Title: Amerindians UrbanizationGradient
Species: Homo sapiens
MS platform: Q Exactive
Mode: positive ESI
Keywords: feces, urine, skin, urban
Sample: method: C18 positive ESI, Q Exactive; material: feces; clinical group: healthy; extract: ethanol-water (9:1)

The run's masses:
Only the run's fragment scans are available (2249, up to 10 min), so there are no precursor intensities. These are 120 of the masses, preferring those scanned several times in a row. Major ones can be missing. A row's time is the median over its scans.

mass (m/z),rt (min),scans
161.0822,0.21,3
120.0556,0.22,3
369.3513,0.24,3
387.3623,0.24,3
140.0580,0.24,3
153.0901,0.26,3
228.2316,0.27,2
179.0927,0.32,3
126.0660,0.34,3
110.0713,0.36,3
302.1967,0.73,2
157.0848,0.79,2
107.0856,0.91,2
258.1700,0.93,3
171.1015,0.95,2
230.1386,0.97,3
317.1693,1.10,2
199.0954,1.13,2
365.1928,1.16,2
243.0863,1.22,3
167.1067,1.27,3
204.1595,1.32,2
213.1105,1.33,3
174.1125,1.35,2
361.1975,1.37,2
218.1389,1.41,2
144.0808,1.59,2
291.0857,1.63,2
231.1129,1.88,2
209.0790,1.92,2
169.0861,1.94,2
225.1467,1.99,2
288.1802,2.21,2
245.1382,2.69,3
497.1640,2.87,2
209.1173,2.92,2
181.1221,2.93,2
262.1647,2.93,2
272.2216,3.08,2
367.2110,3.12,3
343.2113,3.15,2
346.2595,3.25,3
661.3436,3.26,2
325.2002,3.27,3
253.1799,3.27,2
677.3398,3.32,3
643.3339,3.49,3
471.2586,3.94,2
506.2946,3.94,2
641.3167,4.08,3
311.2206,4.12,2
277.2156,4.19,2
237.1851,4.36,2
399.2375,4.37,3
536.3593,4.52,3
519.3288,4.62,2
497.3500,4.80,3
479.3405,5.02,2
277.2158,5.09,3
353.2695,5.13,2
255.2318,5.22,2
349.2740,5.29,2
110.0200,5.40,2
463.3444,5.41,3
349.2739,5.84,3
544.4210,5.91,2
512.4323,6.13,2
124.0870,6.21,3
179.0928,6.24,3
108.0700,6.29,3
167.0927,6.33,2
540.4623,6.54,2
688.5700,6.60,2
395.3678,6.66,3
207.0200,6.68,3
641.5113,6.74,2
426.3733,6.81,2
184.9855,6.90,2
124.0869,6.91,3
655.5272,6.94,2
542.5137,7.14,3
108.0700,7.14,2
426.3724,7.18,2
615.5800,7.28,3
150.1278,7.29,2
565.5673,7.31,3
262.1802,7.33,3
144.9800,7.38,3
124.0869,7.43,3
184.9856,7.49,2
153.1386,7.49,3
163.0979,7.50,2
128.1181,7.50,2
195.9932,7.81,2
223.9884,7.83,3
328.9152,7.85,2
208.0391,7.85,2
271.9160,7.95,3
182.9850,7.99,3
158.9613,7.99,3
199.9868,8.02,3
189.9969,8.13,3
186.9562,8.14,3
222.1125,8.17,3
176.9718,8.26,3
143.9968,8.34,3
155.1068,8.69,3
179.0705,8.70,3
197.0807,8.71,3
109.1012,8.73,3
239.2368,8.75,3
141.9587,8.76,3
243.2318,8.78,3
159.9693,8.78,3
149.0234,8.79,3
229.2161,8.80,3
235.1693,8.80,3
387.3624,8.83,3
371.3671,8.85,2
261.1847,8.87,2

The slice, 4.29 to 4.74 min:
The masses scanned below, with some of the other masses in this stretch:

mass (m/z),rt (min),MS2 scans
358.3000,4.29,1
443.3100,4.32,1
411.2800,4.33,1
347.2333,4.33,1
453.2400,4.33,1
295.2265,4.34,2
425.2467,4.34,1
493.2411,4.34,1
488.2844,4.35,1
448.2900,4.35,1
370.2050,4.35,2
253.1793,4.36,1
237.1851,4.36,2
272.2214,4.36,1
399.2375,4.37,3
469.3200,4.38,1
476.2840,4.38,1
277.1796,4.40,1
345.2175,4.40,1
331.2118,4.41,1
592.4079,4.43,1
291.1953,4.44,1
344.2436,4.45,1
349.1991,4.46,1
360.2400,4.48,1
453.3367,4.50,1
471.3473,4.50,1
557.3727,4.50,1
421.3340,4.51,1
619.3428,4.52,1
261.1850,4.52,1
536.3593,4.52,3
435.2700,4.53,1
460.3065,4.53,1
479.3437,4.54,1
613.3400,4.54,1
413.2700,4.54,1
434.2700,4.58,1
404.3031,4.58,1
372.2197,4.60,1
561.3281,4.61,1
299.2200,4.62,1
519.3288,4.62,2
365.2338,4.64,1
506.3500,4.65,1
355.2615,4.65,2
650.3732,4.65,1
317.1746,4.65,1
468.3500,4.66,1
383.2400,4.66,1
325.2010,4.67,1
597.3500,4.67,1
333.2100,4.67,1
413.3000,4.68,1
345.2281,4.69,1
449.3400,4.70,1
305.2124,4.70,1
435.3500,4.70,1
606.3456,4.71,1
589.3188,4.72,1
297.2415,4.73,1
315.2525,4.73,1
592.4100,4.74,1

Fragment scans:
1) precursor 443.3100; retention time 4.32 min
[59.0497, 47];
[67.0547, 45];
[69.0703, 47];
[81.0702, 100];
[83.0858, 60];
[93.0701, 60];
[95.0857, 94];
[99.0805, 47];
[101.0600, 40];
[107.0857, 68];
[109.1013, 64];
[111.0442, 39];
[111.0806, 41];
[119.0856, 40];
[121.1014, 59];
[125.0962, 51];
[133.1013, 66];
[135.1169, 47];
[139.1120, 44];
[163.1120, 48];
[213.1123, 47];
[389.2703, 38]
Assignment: Fragments with one fitting formula: 163.1120 C11H15O+, 139.1120 C9H15O+, 135.1169 C10H15+, 119.0856 C9H11+, 111.0806 C7H11O+, 111.0442 C6H7O2+, 109.1013 C8H13+, 107.0857 C8H11+, 101.0600 C5H9O2+, 99.0805 C6H11O+, 95.0857 C7H11+, 93.0701 C7H9+, 83.0858 C6H11+, 81.0702 C6H9+, 69.0703 C5H9+, 67.0547 C5H7+, 59.0497 C3H7O+. Formula candidates: C23H43N2O6+, score 0.12.

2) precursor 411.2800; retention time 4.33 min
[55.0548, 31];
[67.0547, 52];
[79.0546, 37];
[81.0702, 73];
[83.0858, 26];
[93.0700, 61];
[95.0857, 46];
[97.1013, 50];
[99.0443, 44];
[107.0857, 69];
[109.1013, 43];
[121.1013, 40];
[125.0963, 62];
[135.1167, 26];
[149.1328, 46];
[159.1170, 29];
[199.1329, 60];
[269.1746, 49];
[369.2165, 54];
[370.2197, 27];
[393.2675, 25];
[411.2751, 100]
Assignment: Fragments with one fitting formula: 159.1170 C12H15+, 149.1328 C11H17+, 135.1167 C10H15+, 125.0963 C8H13O+, 109.1013 C8H13+, 107.0857 C8H11+, 99.0443 C5H7O2+, 97.1013 C7H13+, 95.0857 C7H11+, 93.0700 C7H9+, 83.0858 C6H11+, 81.0702 C6H9+, 79.0546 C6H7+, 67.0547 C5H7+, 55.0548 C4H7+.

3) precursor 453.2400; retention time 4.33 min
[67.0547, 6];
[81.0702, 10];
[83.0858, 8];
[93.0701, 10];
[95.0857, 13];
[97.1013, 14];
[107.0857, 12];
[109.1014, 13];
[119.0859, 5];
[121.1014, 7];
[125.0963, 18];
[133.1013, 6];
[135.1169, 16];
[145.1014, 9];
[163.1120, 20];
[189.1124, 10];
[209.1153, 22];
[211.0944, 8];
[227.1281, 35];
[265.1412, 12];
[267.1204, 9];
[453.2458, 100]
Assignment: Fragments with one fitting formula: 163.1120 C11H15O+, 145.1014 C11H13+, 135.1169 C10H15+, 125.0963 C8H13O+, 119.0859 C9H11+, 109.1014 C8H13+, 107.0857 C8H11+, 97.1013 C7H13+, 95.0857 C7H11+, 93.0701 C7H9+, 83.0858 C6H11+, 81.0702 C6H9+, 67.0547 C5H7+.

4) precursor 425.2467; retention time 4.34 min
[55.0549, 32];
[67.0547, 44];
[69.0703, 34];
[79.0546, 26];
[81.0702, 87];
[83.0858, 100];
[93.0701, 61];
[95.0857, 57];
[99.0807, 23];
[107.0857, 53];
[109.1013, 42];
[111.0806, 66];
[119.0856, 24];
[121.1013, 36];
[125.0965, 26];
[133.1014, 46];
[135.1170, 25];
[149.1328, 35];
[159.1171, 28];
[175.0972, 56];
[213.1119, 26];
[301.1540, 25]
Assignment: Fragments with one fitting formula: 159.1171 C12H15+, 149.1328 C11H17+, 135.1170 C10H15+, 125.0965 C8H13O+, 119.0856 C9H11+, 111.0806 C7H11O+, 109.1013 C8H13+, 107.0857 C8H11+, 99.0807 C6H11O+, 95.0857 C7H11+, 93.0701 C7H9+, 83.0858 C6H11+, 81.0702 C6H9+, 79.0546 C6H7+, 69.0703 C5H9+, 67.0547 C5H7+, 55.0549 C4H7+. Formula candidates: C22H37N2O4S+, score 0.47; C23H38O5P+, score 0.13.

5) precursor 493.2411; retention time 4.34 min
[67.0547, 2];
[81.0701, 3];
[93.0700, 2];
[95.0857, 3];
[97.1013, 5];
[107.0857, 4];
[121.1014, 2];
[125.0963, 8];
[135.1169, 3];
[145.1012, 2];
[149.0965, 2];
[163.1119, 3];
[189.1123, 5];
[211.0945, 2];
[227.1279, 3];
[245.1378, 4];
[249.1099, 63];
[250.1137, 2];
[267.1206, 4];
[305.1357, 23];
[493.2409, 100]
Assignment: C24H38NaO9+; most likely C24H38O9 as [M+Na]+. No structure assigned.
Assigned peaks:
81.0701 = C6H9+
95.0857 = C7H11+
97.1013 = C7H13+
107.0857 = C8H11+
125.0963 = C8H13O+
135.1169 = C10H15+
163.1119 = C11H15O+
189.1123 = C9H17O4+
227.1279 = C12H19O4+
245.1378 = C12H21O5+
249.1099 = C12H18NaO4+
267.1206 = C12H20NaO5+
305.1357 = C15H22NaO5+
493.2409 = C24H38NaO9+ precursor

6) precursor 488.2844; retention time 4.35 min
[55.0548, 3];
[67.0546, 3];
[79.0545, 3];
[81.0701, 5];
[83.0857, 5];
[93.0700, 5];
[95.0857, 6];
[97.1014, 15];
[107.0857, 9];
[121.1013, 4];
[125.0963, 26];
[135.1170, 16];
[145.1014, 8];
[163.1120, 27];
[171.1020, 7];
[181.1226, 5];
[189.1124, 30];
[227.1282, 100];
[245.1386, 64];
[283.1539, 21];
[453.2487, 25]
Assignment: Appears at about the same time as scan 5, and together they fit one molecule, C24H38O9, as [M+Na]+ there and [M+NH4]+ here. That would make the ion C24H42NO9+.
Assigned peaks:
81.0701 = C6H9+
83.0857 = C6H11+
93.0700 = C7H9+
95.0857 = C7H11+
97.1014 = C7H13+
107.0857 = C8H11+
125.0963 = C8H13O+
135.1170 = C10H15+
145.1014 = C11H13+
163.1120 = C11H15O+
171.1020 = C9H15O3+
181.1226 = C11H17O2+
189.1124 = C9H17O4+
227.1282 = C12H19O4+
245.1386 = C12H21O5+
283.1539 = C15H23O5+
453.2487 = C24H37O8+

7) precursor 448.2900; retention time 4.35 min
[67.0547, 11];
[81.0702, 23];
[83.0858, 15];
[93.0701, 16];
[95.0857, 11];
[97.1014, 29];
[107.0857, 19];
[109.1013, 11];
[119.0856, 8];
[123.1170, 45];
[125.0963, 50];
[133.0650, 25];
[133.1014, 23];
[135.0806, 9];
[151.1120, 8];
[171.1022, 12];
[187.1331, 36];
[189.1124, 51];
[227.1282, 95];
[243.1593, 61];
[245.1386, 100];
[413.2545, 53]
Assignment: Ion formula probably C22H42NO8+.
Assigned peaks:
67.0547 = C5H7+
81.0702 = C6H9+
83.0858 = C6H11+
93.0701 = C7H9+
95.0857 = C7H11+
97.1014 = C7H13+
107.0857 = C8H11+
109.1013 = C8H13+
119.0856 = C9H11+
123.1170 = C9H15+
125.0963 = C8H13O+
133.0650 = C9H9O+
135.0806 = C9H11O+
151.1120 = C10H15O+
171.1022 = C9H15O3+
187.1331 = C10H19O3+
189.1124 = C9H17O4+
227.1282 = C12H19O4+
243.1593 = C13H23O4+
245.1386 = C12H21O5+
413.2545 = C22H37O7+

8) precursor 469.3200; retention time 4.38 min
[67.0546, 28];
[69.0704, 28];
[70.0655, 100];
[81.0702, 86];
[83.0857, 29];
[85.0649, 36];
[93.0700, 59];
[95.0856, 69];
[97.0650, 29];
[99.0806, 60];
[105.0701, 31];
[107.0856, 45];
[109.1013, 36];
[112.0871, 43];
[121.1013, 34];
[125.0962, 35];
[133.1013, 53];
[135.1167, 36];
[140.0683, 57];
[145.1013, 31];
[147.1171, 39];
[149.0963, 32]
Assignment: Fragments with one fitting formula: 149.0963 C10H13O+, 147.1171 C11H15+, 145.1013 C11H13+, 135.1167 C10H15+, 112.0871 C5H10N3+, 109.1013 C8H13+, 107.0856 C8H11+, 105.0701 C8H9+, 99.0806 C6H11O+, 97.0650 C6H9O+, 95.0856 C7H11+, 93.0700 C7H9+, 85.0649 C5H9O+, 83.0857 C6H11+, 81.0702 C6H9+, 70.0655 C4H8N+, 69.0704 C5H9+, 67.0546 C5H7+.

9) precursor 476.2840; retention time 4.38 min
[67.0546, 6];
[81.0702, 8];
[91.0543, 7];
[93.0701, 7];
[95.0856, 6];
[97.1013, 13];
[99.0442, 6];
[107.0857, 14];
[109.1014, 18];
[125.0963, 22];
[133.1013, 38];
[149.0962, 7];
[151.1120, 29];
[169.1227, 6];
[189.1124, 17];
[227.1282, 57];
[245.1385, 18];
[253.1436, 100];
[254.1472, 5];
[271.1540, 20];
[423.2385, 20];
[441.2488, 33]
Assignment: C23H42NO9+; most likely C23H38O9 as [M+NH4]+. No structure assigned. This scan alone may not settle the call.
Assigned peaks:
67.0546 = C5H7+
81.0702 = C6H9+
91.0543 = C7H7+
93.0701 = C7H9+
95.0856 = C7H11+
97.1013 = C7H13+
99.0442 = C5H7O2+
107.0857 = C8H11+
109.1014 = C8H13+
125.0963 = C8H13O+
149.0962 = C10H13O+
151.1120 = C10H15O+
169.1227 = C10H17O2+
189.1124 = C9H17O4+
227.1282 = C12H19O4+
245.1385 = C12H21O5+
253.1436 = C14H21O4+
271.1540 = C14H23O5+
423.2385 = C23H35O7+
441.2488 = C23H37O8+

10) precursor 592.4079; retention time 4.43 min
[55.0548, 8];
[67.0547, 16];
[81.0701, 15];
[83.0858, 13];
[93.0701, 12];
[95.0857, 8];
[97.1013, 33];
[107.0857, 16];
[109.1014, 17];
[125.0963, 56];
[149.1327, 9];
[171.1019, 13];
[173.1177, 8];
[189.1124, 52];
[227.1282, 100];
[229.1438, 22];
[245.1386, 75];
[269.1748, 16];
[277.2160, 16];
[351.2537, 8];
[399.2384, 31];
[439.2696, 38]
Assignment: Fragments with one fitting formula: 173.1177 C9H17O3+, 171.1019 C9H15O3+, 149.1327 C11H17+, 125.0963 C8H13O+, 109.1014 C8H13+, 107.0857 C8H11+, 97.1013 C7H13+, 95.0857 C7H11+, 93.0701 C7H9+, 83.0858 C6H11+, 81.0701 C6H9+, 67.0547 C5H7+, 55.0548 C4H7+.

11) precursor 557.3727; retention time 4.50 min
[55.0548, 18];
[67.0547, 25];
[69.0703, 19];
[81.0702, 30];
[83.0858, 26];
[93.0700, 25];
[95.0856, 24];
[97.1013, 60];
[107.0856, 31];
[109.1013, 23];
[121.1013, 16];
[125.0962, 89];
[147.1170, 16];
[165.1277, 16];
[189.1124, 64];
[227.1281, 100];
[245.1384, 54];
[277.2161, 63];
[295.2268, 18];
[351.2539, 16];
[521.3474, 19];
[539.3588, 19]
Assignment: Fragments with one fitting formula: 165.1277 C11H17O+, 147.1170 C11H15+, 125.0962 C8H13O+, 109.1013 C8H13+, 107.0856 C8H11+, 97.1013 C7H13+, 95.0856 C7H11+, 93.0700 C7H9+, 83.0858 C6H11+, 81.0702 C6H9+, 69.0703 C5H9+, 67.0547 C5H7+, 55.0548 C4H7+. Formula candidates: C28H53N4O5S+, score 0.19.

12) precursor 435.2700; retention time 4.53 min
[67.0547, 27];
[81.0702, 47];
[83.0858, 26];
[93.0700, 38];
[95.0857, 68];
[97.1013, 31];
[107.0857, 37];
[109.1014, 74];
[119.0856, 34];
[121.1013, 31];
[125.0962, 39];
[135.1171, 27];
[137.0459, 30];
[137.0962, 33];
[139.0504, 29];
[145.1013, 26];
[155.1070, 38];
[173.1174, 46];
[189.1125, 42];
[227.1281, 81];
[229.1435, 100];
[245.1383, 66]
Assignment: Fragments with one fitting formula: 155.1070 C9H15O2+, 145.1013 C11H13+, 139.0504 C6H7N2O2+, 135.1171 C10H15+, 119.0856 C9H11+, 109.1014 C8H13+, 107.0857 C8H11+, 97.1013 C7H13+, 95.0857 C7H11+, 93.0700 C7H9+, 83.0858 C6H11+, 81.0702 C6H9+, 67.0547 C5H7+. Formula candidates: C20H39N2O8+, score 0.37.

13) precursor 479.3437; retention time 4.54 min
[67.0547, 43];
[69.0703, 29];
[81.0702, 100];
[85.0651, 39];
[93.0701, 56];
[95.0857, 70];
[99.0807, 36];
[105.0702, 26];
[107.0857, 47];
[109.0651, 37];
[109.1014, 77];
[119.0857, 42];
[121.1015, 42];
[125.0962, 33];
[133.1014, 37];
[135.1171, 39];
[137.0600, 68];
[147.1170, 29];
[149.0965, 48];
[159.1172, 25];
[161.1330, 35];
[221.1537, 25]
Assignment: Fragments with one fitting formula: 161.1330 C12H17+, 159.1172 C12H15+, 149.0965 C10H13O+, 147.1170 C11H15+, 135.1171 C10H15+, 119.0857 C9H11+, 109.1014 C8H13+, 109.0651 C7H9O+, 107.0857 C8H11+, 105.0702 C8H9+, 99.0807 C6H11O+, 95.0857 C7H11+, 93.0701 C7H9+, 85.0651 C5H9O+, 81.0702 C6H9+, 69.0703 C5H9+, 67.0547 C5H7+. Formula candidates: C22H47N4O7+, score 0.11.

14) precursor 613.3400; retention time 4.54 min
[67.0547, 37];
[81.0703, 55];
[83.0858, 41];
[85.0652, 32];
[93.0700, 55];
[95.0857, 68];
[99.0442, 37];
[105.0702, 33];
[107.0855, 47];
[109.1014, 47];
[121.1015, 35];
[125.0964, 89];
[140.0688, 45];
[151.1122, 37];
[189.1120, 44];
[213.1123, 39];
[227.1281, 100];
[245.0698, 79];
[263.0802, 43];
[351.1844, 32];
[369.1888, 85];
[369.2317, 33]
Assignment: Fragments with one fitting formula: 151.1122 C10H15O+, 125.0964 C8H13O+, 109.1014 C8H13+, 107.0855 C8H11+, 105.0702 C8H9+, 99.0442 C5H7O2+, 95.0857 C7H11+, 93.0700 C7H9+, 85.0652 C5H9O+, 83.0858 C6H11+, 81.0703 C6H9+, 67.0547 C5H7+.

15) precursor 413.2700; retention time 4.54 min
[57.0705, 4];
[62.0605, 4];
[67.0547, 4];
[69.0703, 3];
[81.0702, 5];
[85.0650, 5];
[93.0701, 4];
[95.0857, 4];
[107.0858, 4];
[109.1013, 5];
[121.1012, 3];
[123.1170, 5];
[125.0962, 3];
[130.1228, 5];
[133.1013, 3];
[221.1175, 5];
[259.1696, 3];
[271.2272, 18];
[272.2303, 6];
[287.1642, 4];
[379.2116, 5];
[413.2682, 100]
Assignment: Fragments with one fitting formula: 130.1228 C7H16NO+, 125.0962 C8H13O+, 123.1170 C9H15+, 109.1013 C8H13+, 107.0858 C8H11+, 95.0857 C7H11+, 93.0701 C7H9+, 85.0650 C5H9O+, 81.0702 C6H9+, 69.0703 C5H9+, 67.0547 C5H7+, 62.0605 C2H8NO+, 57.0705 C4H9+.

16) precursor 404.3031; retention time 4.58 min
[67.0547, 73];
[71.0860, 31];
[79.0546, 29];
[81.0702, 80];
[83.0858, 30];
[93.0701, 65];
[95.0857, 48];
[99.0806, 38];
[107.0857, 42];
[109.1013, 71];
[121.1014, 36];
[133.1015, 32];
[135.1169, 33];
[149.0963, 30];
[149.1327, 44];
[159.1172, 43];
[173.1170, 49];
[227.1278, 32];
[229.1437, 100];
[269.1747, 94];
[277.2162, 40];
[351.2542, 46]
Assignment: C21H42NO6+; most likely C21H38O6 as [M+NH4]+. No structure assigned.
Assigned peaks:
67.0547 = C5H7+
71.0860 = C5H11+
79.0546 = C6H7+
81.0702 = C6H9+
83.0858 = C6H11+
93.0701 = C7H9+
95.0857 = C7H11+
99.0806 = C6H11O+
107.0857 = C8H11+
109.1013 = C8H13+
135.1169 = C10H15+
149.0963 = C10H13O+
149.1327 = C11H17+
159.1172 = C12H15+
173.1170 = C9H17O3+
229.1437 = C12H21O4+
277.2162 = C18H29O2+
351.2542 = C21H35O4+

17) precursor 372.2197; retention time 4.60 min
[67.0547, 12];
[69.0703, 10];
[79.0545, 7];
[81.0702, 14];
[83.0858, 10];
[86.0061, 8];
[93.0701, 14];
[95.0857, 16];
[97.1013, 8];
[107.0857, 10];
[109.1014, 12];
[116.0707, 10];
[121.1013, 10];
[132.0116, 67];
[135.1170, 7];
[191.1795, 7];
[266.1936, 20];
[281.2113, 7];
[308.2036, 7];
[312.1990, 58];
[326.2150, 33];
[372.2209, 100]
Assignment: C19H34NO4S+; most likely C19H33NO4S as [M+H]+. No structure assigned.
Assigned peaks:
67.0547 = C5H7+
69.0703 = C5H9+
79.0545 = C6H7+
81.0702 = C6H9+
83.0858 = C6H11+
86.0061 = C3H4NS+
93.0701 = C7H9+
95.0857 = C7H11+
97.1013 = C7H13+
107.0857 = C8H11+
109.1014 = C8H13+
116.0707 = C5H10NO2+
132.0116 = C4H6NO2S+
135.1170 = C10H15+
191.1795 = C14H23+
266.1936 = C16H28NS+
281.2113 = C17H29O3+
308.2036 = C18H30NOS+
312.1990 = C17H30NO2S+
326.2150 = C18H32NO2S+
372.2209 = C19H34NO4S+ precursor

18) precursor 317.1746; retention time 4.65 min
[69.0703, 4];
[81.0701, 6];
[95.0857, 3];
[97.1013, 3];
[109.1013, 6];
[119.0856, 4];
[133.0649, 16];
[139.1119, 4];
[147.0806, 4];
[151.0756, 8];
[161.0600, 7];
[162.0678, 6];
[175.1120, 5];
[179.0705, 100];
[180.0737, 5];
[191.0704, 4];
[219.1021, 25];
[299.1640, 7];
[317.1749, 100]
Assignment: Ion formula C19H25O4+; adduct and structure open.
Assigned peaks:
81.0701 = C6H9+
109.1013 = C8H13+
133.0649 = C9H9O+
151.0756 = C9H11O2+
161.0600 = C10H9O2+
175.1120 = C12H15O+
179.0705 = C10H11O3+
219.1021 = C13H15O3+
299.1640 = C19H23O3+
317.1749 = C19H25O4+ precursor

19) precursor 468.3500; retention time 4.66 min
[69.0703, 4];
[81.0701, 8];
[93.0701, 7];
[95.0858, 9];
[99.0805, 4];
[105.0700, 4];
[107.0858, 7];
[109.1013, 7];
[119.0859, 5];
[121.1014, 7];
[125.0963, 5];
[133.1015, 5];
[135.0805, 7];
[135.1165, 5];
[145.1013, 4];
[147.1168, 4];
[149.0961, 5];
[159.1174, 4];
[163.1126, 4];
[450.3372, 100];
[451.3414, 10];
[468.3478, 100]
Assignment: Ion formula C30H46NO3+; adduct and structure open.
Assigned peaks:
81.0701 = C6H9+
93.0701 = C7H9+
95.0858 = C7H11+
105.0700 = C8H9+
107.0858 = C8H11+
109.1013 = C8H13+
119.0859 = C9H11+
125.0963 = C8H13O+
135.0805 = C9H11O+
135.1165 = C10H15+
147.1168 = C11H15+
149.0961 = C10H13O+
450.3372 = C30H44NO2+
468.3478 = C30H46NO3+ precursor

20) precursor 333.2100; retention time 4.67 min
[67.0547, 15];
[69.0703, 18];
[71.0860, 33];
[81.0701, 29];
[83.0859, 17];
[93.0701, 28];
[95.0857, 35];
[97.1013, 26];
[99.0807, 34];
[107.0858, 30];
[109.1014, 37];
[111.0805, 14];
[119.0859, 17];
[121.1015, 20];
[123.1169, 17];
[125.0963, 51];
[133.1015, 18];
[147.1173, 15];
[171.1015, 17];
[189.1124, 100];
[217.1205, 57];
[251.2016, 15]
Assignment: Fragments with one fitting formula: 147.1173 C11H15+, 125.0963 C8H13O+, 123.1169 C9H15+, 119.0859 C9H11+, 109.1014 C8H13+, 107.0858 C8H11+, 99.0807 C6H11O+, 97.1013 C7H13+, 95.0857 C7H11+, 93.0701 C7H9+, 83.0859 C6H11+, 81.0701 C6H9+, 71.0860 C5H11+, 69.0703 C5H9+, 67.0547 C5H7+.

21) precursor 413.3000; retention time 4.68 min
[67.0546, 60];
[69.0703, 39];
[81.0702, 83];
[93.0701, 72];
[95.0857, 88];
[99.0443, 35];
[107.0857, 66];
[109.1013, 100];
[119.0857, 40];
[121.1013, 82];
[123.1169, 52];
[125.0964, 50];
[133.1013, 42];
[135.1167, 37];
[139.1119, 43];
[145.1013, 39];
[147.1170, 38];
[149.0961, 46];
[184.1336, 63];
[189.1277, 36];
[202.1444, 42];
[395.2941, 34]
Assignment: Fragments with one fitting formula: 147.1170 C11H15+, 145.1013 C11H13+, 139.1119 C9H15O+, 135.1167 C10H15+, 125.0964 C8H13O+, 123.1169 C9H15+, 119.0857 C9H11+, 109.1013 C8H13+, 107.0857 C8H11+, 99.0443 C5H7O2+, 95.0857 C7H11+, 93.0701 C7H9+, 81.0702 C6H9+, 69.0703 C5H9+, 67.0546 C5H7+. Formula candidates: C22H41N2O5+, score 0.43.

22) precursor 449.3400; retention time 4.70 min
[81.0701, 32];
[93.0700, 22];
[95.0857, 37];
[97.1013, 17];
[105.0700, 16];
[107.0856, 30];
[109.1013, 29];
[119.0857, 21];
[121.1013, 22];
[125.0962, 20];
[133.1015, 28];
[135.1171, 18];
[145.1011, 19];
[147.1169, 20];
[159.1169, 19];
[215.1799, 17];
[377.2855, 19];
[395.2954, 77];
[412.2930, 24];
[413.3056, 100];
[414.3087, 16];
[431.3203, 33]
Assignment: Fragments with one fitting formula: 159.1169 C12H15+, 147.1169 C11H15+, 145.1011 C11H13+, 135.1171 C10H15+, 119.0857 C9H11+, 109.1013 C8H13+, 107.0856 C8H11+, 105.0700 C8H9+, 97.1013 C7H13+, 95.0857 C7H11+, 93.0700 C7H9+, 81.0701 C6H9+.

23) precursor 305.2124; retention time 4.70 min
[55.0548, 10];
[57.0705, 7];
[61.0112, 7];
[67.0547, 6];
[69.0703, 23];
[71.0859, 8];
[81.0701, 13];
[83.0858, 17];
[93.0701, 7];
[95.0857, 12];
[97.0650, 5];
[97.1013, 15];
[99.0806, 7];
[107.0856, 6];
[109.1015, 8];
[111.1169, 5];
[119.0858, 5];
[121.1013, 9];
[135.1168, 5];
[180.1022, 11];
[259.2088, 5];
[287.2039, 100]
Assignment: C16H33O3S+; most likely C16H32O3S as [M+H]+. No structure assigned.
Assigned peaks:
55.0548 = C4H7+
57.0705 = C4H9+
61.0112 = C2H5S+
67.0547 = C5H7+
69.0703 = C5H9+
71.0859 = C5H11+
81.0701 = C6H9+
83.0858 = C6H11+
93.0701 = C7H9+
95.0857 = C7H11+
97.0650 = C6H9O+
97.1013 = C7H13+
99.0806 = C6H11O+
107.0856 = C8H11+
109.1015 = C8H13+
111.1169 = C8H15+
119.0858 = C9H11+
135.1168 = C10H15+
259.2088 = C15H31OS+
287.2039 = C16H31O2S+

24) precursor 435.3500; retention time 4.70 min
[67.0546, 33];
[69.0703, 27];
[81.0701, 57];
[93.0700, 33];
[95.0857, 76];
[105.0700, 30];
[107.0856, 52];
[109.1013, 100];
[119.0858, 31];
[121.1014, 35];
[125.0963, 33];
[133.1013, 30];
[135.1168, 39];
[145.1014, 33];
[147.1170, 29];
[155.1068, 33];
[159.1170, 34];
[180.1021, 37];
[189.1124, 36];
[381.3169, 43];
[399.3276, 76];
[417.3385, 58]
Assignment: Ion formula C27H47O4+; adduct and structure open.
Assigned peaks:
67.0546 = C5H7+
69.0703 = C5H9+
81.0701 = C6H9+
93.0700 = C7H9+
95.0857 = C7H11+
105.0700 = C8H9+
107.0856 = C8H11+
109.1013 = C8H13+
119.0858 = C9H11+
125.0963 = C8H13O+
135.1168 = C10H15+
145.1014 = C11H13+
147.1170 = C11H15+
155.1068 = C9H15O2+
159.1170 = C12H15+
189.1124 = C9H17O4+
381.3169 = C27H41O+
399.3276 = C27H43O2+
417.3385 = C27H45O3+

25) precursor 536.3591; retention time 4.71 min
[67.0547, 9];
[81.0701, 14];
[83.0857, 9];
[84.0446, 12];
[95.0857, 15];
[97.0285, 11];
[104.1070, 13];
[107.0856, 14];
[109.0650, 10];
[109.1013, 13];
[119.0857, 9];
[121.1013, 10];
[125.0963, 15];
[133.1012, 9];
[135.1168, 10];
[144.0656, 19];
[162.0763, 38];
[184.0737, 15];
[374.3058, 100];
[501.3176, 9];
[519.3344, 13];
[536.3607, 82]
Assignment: Precursor loses NH3 to 519.3344, C6H10O5 to 374.3058. Formula candidates: C30H50NO7+, score 0.89. Assuming C30H50NO7+: fragments: 519.3344 C30H47O7+, 374.3058 C24H40NO2+, 162.0763 C6H12NO4+, 135.1168 C10H15+, 125.0963 C8H13O+, 119.0857 C9H11+, 109.1013 C8H13+, 109.0650 C7H9O+, 107.0856 C8H11+, 97.0285 C5H5O2+, 95.0857 C7H11+, 83.0857 C6H11+, 81.0701 C6H9+, 67.0547 C5H7+.

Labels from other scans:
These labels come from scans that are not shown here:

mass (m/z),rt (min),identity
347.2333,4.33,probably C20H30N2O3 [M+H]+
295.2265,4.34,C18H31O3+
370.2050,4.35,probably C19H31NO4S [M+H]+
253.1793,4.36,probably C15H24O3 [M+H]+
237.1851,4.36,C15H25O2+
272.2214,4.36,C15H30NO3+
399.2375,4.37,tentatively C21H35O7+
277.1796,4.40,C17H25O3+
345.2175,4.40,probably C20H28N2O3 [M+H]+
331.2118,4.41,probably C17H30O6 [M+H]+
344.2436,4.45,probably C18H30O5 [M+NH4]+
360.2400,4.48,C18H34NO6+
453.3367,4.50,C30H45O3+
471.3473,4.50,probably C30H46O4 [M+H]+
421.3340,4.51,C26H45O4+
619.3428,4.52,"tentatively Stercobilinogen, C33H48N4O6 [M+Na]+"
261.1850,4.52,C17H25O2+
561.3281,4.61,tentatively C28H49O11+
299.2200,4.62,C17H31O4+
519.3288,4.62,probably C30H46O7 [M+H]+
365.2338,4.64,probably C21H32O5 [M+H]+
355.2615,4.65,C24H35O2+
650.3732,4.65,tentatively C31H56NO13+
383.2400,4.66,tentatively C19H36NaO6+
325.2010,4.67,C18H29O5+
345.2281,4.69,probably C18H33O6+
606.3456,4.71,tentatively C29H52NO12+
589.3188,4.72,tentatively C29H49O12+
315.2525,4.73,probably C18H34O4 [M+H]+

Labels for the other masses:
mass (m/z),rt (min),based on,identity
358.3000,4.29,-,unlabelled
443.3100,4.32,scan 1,unlabelled
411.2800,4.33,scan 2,unlabelled
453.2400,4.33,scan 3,unlabelled
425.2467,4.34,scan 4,unlabelled
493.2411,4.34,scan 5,probably C24H38O9 [M+Na]+
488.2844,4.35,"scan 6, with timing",probably [M+NH4]+ of the molecule that gives 493.2411 (C24H38O9)
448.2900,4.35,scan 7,tentatively C22H42NO8+
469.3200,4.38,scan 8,unlabelled
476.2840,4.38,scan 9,probably C23H38O9 [M+NH4]+
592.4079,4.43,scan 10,unlabelled
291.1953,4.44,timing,probably [M+H-2H2O]+ of the molecule that gives 344.2436 (C18H30O5)
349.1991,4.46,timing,probably [M+Na]+ of the molecule that gives 344.2436 (C18H30O5)
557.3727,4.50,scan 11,unlabelled
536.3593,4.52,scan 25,unlabelled
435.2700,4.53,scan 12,unlabelled
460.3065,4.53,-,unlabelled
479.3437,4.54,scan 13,unlabelled
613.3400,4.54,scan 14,unlabelled
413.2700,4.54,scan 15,unlabelled
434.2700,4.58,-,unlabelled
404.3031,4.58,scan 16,probably C21H38O6 [M+NH4]+
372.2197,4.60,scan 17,probably C19H33NO4S [M+H]+
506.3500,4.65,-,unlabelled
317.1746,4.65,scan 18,C19H25O4+
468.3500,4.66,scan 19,C30H46NO3+
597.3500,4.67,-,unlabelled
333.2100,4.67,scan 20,unlabelled
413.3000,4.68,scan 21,unlabelled
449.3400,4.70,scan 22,unlabelled
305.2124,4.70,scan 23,probably C16H32O3S [M+H]+
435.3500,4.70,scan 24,C27H47O4+
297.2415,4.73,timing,probably [M+H-H2O]+ of the molecule that gives 315.2525 (C18H34O4)
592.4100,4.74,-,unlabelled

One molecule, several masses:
- At 4.34 min, 2 masses probably come from one molecule, C24H38O9: 493.2411 [M+Na]+ and 488.2844 [M+NH4]+.
- At 4.45 min, 3 masses probably come from one molecule, C18H30O5: 344.2436 [M+NH4]+, 349.1991 [M+Na]+ and 291.1953 [M+H-2H2O]+.
- At 4.73 min, 2 masses probably come from one molecule, C18H34O4: 315.2525 [M+H]+ and 297.2415 [M+H-H2O]+.